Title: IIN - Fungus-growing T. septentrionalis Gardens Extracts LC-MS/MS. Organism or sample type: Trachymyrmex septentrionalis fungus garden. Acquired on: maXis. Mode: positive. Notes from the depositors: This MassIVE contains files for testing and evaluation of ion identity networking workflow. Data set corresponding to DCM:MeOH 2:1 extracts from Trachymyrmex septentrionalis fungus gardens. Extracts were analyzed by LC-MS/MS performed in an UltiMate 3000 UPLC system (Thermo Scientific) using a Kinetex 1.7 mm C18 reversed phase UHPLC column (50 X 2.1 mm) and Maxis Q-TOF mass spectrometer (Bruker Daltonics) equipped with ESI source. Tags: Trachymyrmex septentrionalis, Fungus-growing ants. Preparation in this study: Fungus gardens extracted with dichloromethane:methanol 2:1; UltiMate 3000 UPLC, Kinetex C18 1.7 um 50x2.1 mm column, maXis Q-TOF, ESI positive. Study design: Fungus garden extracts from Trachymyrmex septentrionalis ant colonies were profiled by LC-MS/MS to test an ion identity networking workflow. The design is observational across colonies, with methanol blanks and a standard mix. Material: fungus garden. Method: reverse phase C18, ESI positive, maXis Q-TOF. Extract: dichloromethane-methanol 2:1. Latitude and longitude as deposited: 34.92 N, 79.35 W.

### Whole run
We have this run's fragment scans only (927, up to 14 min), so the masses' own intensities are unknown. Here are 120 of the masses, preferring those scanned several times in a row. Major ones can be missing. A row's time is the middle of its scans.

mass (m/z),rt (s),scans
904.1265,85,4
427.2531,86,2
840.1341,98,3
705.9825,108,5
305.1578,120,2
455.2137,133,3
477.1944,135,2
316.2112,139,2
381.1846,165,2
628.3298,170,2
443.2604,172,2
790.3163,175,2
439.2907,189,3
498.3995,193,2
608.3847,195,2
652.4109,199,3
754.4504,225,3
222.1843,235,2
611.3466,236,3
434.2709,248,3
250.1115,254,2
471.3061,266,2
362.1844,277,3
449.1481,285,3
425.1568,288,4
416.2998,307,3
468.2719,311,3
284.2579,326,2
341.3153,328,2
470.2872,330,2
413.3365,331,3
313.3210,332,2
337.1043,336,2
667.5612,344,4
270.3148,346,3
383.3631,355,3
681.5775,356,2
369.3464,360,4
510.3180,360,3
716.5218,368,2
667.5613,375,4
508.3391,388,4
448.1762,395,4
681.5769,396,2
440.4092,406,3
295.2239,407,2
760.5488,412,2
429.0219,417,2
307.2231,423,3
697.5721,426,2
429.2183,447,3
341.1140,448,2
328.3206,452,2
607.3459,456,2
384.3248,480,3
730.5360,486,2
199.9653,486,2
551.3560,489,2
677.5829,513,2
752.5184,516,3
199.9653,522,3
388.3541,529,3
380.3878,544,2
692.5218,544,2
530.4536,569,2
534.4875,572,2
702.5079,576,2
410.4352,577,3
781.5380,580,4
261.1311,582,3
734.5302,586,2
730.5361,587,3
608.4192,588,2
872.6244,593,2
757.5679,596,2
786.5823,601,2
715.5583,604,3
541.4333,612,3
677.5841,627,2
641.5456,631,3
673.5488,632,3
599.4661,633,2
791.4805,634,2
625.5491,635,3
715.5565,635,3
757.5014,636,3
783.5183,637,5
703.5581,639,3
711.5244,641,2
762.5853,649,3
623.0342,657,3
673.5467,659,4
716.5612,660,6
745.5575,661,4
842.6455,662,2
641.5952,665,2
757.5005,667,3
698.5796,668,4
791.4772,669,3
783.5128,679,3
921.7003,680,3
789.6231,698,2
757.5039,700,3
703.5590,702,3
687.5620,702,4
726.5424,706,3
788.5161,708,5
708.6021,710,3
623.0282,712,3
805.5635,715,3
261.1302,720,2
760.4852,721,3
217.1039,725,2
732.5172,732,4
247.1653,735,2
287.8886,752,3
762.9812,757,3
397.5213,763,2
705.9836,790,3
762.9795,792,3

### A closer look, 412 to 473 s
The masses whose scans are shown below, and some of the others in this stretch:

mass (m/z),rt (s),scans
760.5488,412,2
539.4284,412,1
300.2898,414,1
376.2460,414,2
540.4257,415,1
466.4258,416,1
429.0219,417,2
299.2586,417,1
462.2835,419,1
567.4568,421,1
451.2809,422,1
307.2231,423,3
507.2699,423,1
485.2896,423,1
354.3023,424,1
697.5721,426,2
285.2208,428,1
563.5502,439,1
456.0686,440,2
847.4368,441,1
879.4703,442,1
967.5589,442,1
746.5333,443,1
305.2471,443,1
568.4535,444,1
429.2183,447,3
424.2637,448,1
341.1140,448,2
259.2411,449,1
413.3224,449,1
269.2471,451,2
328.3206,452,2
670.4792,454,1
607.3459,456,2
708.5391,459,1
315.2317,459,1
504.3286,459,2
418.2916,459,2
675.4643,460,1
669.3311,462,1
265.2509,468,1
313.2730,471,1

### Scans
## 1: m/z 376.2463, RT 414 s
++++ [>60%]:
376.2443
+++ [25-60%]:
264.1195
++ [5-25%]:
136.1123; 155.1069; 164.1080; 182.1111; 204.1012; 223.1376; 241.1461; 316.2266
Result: Precursor loses C2H4O2 to 316.2266. By mass alone: 164.1080 C10H14NO+, 136.1123 C9H14N+.

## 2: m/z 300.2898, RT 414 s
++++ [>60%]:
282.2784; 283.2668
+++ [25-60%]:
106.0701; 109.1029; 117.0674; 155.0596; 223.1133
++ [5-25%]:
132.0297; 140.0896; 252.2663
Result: Ion formula C18H38NO2+; adduct and structure open. Much of the strong signal is not assigned to this ion.

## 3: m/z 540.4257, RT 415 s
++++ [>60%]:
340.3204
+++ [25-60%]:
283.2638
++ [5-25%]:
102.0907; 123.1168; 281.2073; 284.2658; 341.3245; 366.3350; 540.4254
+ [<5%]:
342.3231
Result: C31H58NO6+; most likely C31H57NO6 as [M+H]+. No structure assigned. Confidence 0.80. Class: Fatty Acyls.
Structure candidates for C31H57NO6 [M+H]+, most likely first: CCCCCCCCCCCCCCCC(=O)OCCN1C(C)(C)CC(OC(=O)CCC(=O)O)CC1(C)C (in silico): 0.23 | not listed: 0.77
Peaks: 540.4254: C31H58NO6+ (precursor) | 366.3350: C23H44NO2+ | 340.3204: C21H42NO2+ | 283.2638: C18H35O2+ | 123.1168: C9H15+ | 102.0907: C5H12NO+

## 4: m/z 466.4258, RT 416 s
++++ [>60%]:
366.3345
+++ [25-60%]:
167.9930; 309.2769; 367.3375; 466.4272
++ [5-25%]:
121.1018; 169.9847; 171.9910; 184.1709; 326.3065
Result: By mass alone: 121.1018 C9H13+.

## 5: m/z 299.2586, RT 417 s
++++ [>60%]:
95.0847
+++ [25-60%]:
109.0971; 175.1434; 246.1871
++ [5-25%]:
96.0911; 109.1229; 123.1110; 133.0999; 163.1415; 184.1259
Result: Best ion formula, uncertain: C18H35O3+. Much of the strong signal is not assigned to this ion.

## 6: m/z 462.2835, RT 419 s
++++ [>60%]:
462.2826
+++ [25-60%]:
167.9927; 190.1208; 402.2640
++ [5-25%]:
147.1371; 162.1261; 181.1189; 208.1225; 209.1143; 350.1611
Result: Precursor loses C2H4O2 to 402.2640. By mass alone: 147.1371 C8H19O2+.

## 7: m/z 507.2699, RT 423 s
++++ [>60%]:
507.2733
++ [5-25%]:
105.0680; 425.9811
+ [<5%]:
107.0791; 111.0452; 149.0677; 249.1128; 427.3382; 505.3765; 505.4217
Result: Best ion formula, uncertain: C29H40NaO6+. This ion alone may not settle the call.

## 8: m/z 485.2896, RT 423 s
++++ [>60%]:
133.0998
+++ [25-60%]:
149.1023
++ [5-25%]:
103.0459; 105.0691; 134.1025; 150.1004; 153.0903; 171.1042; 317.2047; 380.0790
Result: Likely CCCc1ccc(C2OC(C(O)CO)C3OC(c4ccc(CCC)cc4)OC(CCC)C3O2)cc1 (C29H40O6, [M+H]+). This scan alone may not settle the call. Confidence 0.79.
Structure candidates for C29H40O6 [M+H]+, most likely first: CCCc1ccc(C2OC(C(O)CO)C3OC(c4ccc(CCC)cc4)OC(CCC)C3O2)cc1: 0.79 | not listed: 0.21
Peaks: 153.0903: C9H13O2+ | 133.0998: C10H13+ | 105.0691: C8H9+

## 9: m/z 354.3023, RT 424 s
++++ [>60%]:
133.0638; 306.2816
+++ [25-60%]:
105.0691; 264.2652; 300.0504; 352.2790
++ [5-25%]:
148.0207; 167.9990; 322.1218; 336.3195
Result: Best ion formula, uncertain: C21H40NO3+. This scan alone may not settle the call.

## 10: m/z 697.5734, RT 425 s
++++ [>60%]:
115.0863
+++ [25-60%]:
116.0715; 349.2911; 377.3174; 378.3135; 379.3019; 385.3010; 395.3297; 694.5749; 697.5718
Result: By mass alone: 116.0715 C5H10NO2+, 115.0863 C5H11N2O+.

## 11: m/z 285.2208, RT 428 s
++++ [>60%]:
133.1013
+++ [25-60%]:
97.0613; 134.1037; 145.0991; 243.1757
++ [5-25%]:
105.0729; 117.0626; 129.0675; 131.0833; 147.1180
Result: C20H29O+; most likely C20H28O as [M+H]+. No structure assigned. Confidence 0.77. Class: Prenol lipids.
Structure candidates for C20H28O [M+H]+, most likely first: 3,4-didehydro retinol, CC(C=CC1=C(C)C=CCC1(C)C)=CC=CC(C)=CCO: 0.49 | C=C1CCC2C3CCC4=CC(=O)C(C)CC4C3CCC12C: 0.04 | not listed: 0.47
Peaks: 243.1757: C17H23O+ loss of C3H6 | 147.1180: C11H15+ | 133.1013: C10H13+

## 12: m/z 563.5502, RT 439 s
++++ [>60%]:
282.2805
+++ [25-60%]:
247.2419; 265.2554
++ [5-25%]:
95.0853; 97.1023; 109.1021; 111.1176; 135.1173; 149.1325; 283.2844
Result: Ion formula C36H71N2O2+; adduct and structure open. Confidence 1.00. Class: Fatty Acyls.
Peaks: 282.2805: C18H36NO+ | 247.2419: C18H31+ | 149.1325: C11H17+ | 135.1173: C10H15+ | 111.1176: C8H15+ | 109.1021: C8H13+ | 97.1023: C7H13+ | 95.0853: C7H11+

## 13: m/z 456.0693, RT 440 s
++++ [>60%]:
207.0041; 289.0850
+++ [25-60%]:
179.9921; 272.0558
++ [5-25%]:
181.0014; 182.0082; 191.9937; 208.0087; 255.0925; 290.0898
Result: Formula candidates: C17H18N3O10S+ 0.15.

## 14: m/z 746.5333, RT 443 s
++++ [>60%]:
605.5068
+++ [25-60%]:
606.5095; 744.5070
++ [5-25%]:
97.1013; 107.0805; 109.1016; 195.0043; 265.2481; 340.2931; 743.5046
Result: Best ion formula, uncertain: C40H77NO9P+. Confidence 0.75.
Peaks: 605.5068: C38H70O3P+ | 195.0043: C5H8O6P+ | 109.1016: C8H13+ | 97.1013: C7H13+

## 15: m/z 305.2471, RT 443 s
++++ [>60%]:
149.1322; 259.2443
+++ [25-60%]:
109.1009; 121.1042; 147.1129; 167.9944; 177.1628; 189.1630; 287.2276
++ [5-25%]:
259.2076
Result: Ion formula C20H33O2+; adduct and structure open. Much of the strong signal is not assigned to this ion.

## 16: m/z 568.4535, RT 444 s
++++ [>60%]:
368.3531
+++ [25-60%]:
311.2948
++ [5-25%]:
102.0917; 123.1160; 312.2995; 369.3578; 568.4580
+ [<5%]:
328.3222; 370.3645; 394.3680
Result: C33H62NO6+; most likely C33H61NO6 as [M+H]+. No structure assigned. Confidence 0.85.
Structure candidates for C33H61NO6 [M+H]+, most likely first: CCCCCCCCCCCCCCCCCC(=O)OCCN1C(C)(C)CC(OC(=O)CCC(=O)O)CC1(C)C (in silico): 0.21 | not listed: 0.79
Peaks: 568.4580: C33H62NO6+ (precursor) | 394.3680: C25H48NO2+ | 368.3531: C23H46NO2+ | 311.2948: C20H39O2+ | 123.1160: C9H15+ | 102.0917: C5H12NO+

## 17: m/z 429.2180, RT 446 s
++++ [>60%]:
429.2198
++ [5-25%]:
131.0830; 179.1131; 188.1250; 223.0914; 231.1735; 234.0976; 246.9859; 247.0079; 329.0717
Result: Best ion formula, uncertain: C30H30NaO+. This ion alone may not settle the call. Much of the strong signal is not assigned to this ion.

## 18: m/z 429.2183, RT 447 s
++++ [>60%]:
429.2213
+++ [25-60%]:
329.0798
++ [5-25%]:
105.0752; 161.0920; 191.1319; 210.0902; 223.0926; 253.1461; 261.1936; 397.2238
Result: Not annotated.

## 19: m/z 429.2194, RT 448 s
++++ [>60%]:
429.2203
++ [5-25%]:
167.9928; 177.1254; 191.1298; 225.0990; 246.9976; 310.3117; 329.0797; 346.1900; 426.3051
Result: Best ion formula, uncertain: C30H30NaO+. This ion alone may not settle the call.

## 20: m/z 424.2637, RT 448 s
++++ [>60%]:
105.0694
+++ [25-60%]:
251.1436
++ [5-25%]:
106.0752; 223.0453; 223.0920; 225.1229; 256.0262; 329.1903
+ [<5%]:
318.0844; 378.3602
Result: C30H34NO+; most likely C30H30O as [M+NH4]+. No structure assigned. This scan alone may not settle the call. Confidence 0.80.
Structure candidates for C30H30O [M+NH4]+, most likely first: 2,4,5-tris(1-phenylethyl)phenol, CC(c1ccccc1)c1cc(C(C)c2ccccc2)c(C(C)c2ccccc2)cc1O: 0.16 | 2,3,6-tris(1-phenylethyl)phenol, CC(c1ccccc1)c1ccc(C(C)c2ccccc2)c(C(C)c2ccccc2)c1O: 0.14 | 2,4,6-tris(1-phenylethyl)phenol, CC(c1ccccc1)c1cc(C(C)c2ccccc2)c(O)c(C(C)c2ccccc2)c1: 0.11 | 2,3,5-tris(1-phenylethyl)phenol, CC(c1ccccc1)c1cc(O)c(C(C)c2ccccc2)c(C(C)c2ccccc2)c1: 0.04 | 3,4,5-tris(1-phenylethyl)phenol, CC(c1ccccc1)c1cc(O)cc(C(C)c2ccccc2)c1C(C)c1ccccc1: 0.03 | not listed: 0.52
Peaks: 329.1903: C24H25O+ loss of C6H9N | 251.1436: C18H19O+ | 105.0694: C8H9+

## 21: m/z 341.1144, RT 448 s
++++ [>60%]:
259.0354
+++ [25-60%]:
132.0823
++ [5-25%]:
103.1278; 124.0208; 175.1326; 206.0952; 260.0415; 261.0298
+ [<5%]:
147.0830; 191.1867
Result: C19H21N2S2+; most likely C19H20N2S2 as [M+H]+. No structure assigned. Confidence 0.91. Class: Benzothiazoles. This scan alone may not settle the call.
Peaks: 259.0354: C13H11N2S2+ loss of C6H10 | 206.0952: C15H12N+ | 124.0208: C6H6NS+

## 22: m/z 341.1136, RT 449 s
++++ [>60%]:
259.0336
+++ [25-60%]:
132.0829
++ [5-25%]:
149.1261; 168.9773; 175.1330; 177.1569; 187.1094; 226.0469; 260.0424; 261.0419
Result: C19H21N2S2+; most likely C19H20N2S2 as [M+H]+. No structure assigned. Confidence 0.91. Class: Benzothiazoles. This scan alone may not settle the call.
Peaks: 259.0336: C13H11N2S2+ loss of C6H10 | 132.0829: C6H14NS+

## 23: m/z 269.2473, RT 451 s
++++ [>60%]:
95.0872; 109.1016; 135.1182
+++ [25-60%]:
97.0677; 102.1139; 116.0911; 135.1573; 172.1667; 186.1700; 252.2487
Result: C17H33O2+; most likely C17H32O2 as [M+H]+. No structure assigned. Much of the strong signal is not assigned to this ion.

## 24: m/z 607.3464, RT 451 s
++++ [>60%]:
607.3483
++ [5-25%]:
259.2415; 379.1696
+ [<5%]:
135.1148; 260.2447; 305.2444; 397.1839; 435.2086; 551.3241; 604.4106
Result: Unknown.

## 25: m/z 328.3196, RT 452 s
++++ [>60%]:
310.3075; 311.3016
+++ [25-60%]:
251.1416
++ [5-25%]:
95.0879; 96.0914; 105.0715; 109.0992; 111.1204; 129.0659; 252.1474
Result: Ion formula C20H42NO2+; adduct and structure open. Much of the strong signal is not assigned to this ion.

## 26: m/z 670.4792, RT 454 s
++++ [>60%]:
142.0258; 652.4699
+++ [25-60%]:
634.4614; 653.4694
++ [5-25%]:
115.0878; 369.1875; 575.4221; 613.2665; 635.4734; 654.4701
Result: Precursor loses H2O to 652.4699, 2 H2O to 634.4614. By mass alone: 115.0878 C5H11N2O+.

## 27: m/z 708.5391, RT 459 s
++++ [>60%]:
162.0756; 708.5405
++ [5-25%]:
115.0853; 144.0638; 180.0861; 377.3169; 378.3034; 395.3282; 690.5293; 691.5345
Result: [M+H]+ of C41H73NO8; probably Bacteriohopanetetrol carbapseudopentose ether, CC(CCC(O)C(O)C(O)COC1C(N)C(O)C(O)C1(O)CO)C1CCC2(C)C1CCC1(C)C2CCC2C3(C)CCCC(C)(C)C3CCC21C or a near isomer. Confidence 0.73. Class: Prenol lipids.
Structure candidates for C41H73NO8 [M+H]+, most likely first: Bacteriohopanetetrol carbapseudopentose ether, CC(CCC(O)C(O)C(O)COC1C(N)C(O)C(O)C1(O)CO)C1CCC2(C)C1CCC1(C)C2CCC2C3(C)CCCC(C)(C)C3CCC21C: 0.20 | not listed: 0.80
Peaks: 708.5405: C41H74NO8+ (precursor) | 690.5293: C41H72NO7+ loss of H2O | 377.3169: C28H41+ | 180.0861: C6H14NO5+ | 162.0756: C6H12NO4+

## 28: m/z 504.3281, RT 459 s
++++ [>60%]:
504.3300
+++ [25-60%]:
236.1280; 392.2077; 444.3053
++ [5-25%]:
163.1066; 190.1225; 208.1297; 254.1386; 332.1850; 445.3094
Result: C27H47NNaO6+; most likely C27H47NO6 as [M+Na]+. No structure assigned. Confidence 0.91.
Peaks: 504.3300: C27H47NNaO6+ (precursor) | 444.3053: C25H43NNaO4+ loss of C2H4O2 | 332.1850: C17H27NNaO4+ | 254.1386: C13H20NO4+ | 236.1280: C13H18NO3+ | 208.1297: C10H19NNaO2+ | 190.1225: C12H16NO+

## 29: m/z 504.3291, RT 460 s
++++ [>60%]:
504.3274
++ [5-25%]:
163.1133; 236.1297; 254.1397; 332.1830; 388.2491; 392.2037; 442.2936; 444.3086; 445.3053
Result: Best ion formula, uncertain: C27H47NNaO6+. Confidence 0.61.
Peaks: 504.3274: C27H47NNaO6+ (precursor) | 444.3086: C25H43NNaO4+ loss of C2H4O2 | 392.2037: C19H31NNaO6+ | 332.1830: C17H27NNaO4+ | 254.1397: C13H20NO4+ | 236.1297: C13H18NO3+

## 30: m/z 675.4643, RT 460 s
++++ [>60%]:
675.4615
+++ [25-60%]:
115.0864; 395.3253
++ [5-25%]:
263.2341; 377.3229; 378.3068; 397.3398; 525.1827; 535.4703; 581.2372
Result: By mass alone: 115.0864 C5H11N2O+.

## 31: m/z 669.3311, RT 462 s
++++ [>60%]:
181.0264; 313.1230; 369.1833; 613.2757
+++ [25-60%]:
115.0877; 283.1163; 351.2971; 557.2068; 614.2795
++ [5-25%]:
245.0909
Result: By mass alone: 115.0877 C5H11N2O+. Formula candidates: C27H45N10O10+ 0.11.

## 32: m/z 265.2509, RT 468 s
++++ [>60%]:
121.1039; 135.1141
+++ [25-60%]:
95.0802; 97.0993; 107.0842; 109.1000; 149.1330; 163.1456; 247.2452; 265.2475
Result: Ion formula C18H33O+; adduct and structure open. Much of the strong signal is not assigned to this ion.

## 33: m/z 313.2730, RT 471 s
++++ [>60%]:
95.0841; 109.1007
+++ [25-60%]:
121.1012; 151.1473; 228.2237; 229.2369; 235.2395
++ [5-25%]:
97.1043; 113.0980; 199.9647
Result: Best ion formula, uncertain: C19H37O3+. Much of the strong signal is not assigned to this ion.

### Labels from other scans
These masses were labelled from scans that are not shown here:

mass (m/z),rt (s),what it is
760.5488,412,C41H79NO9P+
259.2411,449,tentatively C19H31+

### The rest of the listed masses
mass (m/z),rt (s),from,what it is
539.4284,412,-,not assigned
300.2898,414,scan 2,probably C18H38NO2+ (the spectrum may be mixed)
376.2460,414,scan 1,not assigned
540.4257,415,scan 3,probably C31H57NO6 [M+H]+
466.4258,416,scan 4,not assigned
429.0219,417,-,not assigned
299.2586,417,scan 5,tentatively C18H35O3+ (the spectrum may be mixed)
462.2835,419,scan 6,not assigned
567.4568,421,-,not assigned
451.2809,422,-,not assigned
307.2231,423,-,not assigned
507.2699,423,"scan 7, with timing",probably [M+Na]+ of the molecule that gives 485.2896 (C29H40O6)
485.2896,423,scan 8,"likely CCCc1ccc(C2OC(C(O)CO)C3OC(c4ccc(CCC)cc4)OC(CCC)C3O2)cc1, C29H40O6 [M+H]+"
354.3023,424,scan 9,tentatively C21H40NO3+
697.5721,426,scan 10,not assigned
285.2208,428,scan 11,probably C20H28O [M+H]+
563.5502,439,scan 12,C36H71N2O2+
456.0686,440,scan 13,not assigned
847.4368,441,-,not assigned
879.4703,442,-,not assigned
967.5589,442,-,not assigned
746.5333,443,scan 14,tentatively C40H77NO9P+
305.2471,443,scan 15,probably C20H33O2+ (the spectrum may be mixed)
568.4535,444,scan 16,probably C33H61NO6 [M+H]+
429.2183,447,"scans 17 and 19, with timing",probably [M+Na]+ of the molecule that gives 424.2637 (C30H30O)
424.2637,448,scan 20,probably C30H30O [M+NH4]+
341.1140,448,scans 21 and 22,probably C19H20N2S2 [M+H]+
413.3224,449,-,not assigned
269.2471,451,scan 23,probably C17H32O2 [M+H]+ (the spectrum may be mixed)
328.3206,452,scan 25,probably C20H42NO2+ (the spectrum may be mixed)
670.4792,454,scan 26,not assigned
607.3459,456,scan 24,not assigned
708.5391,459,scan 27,"likely Bacteriohopanetetrol carbapseudopentose ether or an isomer, C41H73NO8 [M+H]+"
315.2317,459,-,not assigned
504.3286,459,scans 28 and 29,probably C27H47NO6 [M+Na]+
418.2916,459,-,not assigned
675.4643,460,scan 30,not assigned
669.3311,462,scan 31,not assigned
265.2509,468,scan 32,probably C18H33O+ (the spectrum may be mixed)
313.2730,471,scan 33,tentatively C19H37O3+ (the spectrum may be mixed)

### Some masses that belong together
- At 423 s, 2 masses probably come from one molecule, likely CCCc1ccc(C2OC(C(O)CO)C3OC(c4ccc(CCC)cc4)OC(CCC)C3O2)cc1 (C29H40O6): 485.2896 [M+H]+ and 507.2699 [M+Na]+.
- At 448 s, 2 masses probably come from one molecule, C30H30O: 424.2637 [M+NH4]+ and 429.2183 [M+Na]+.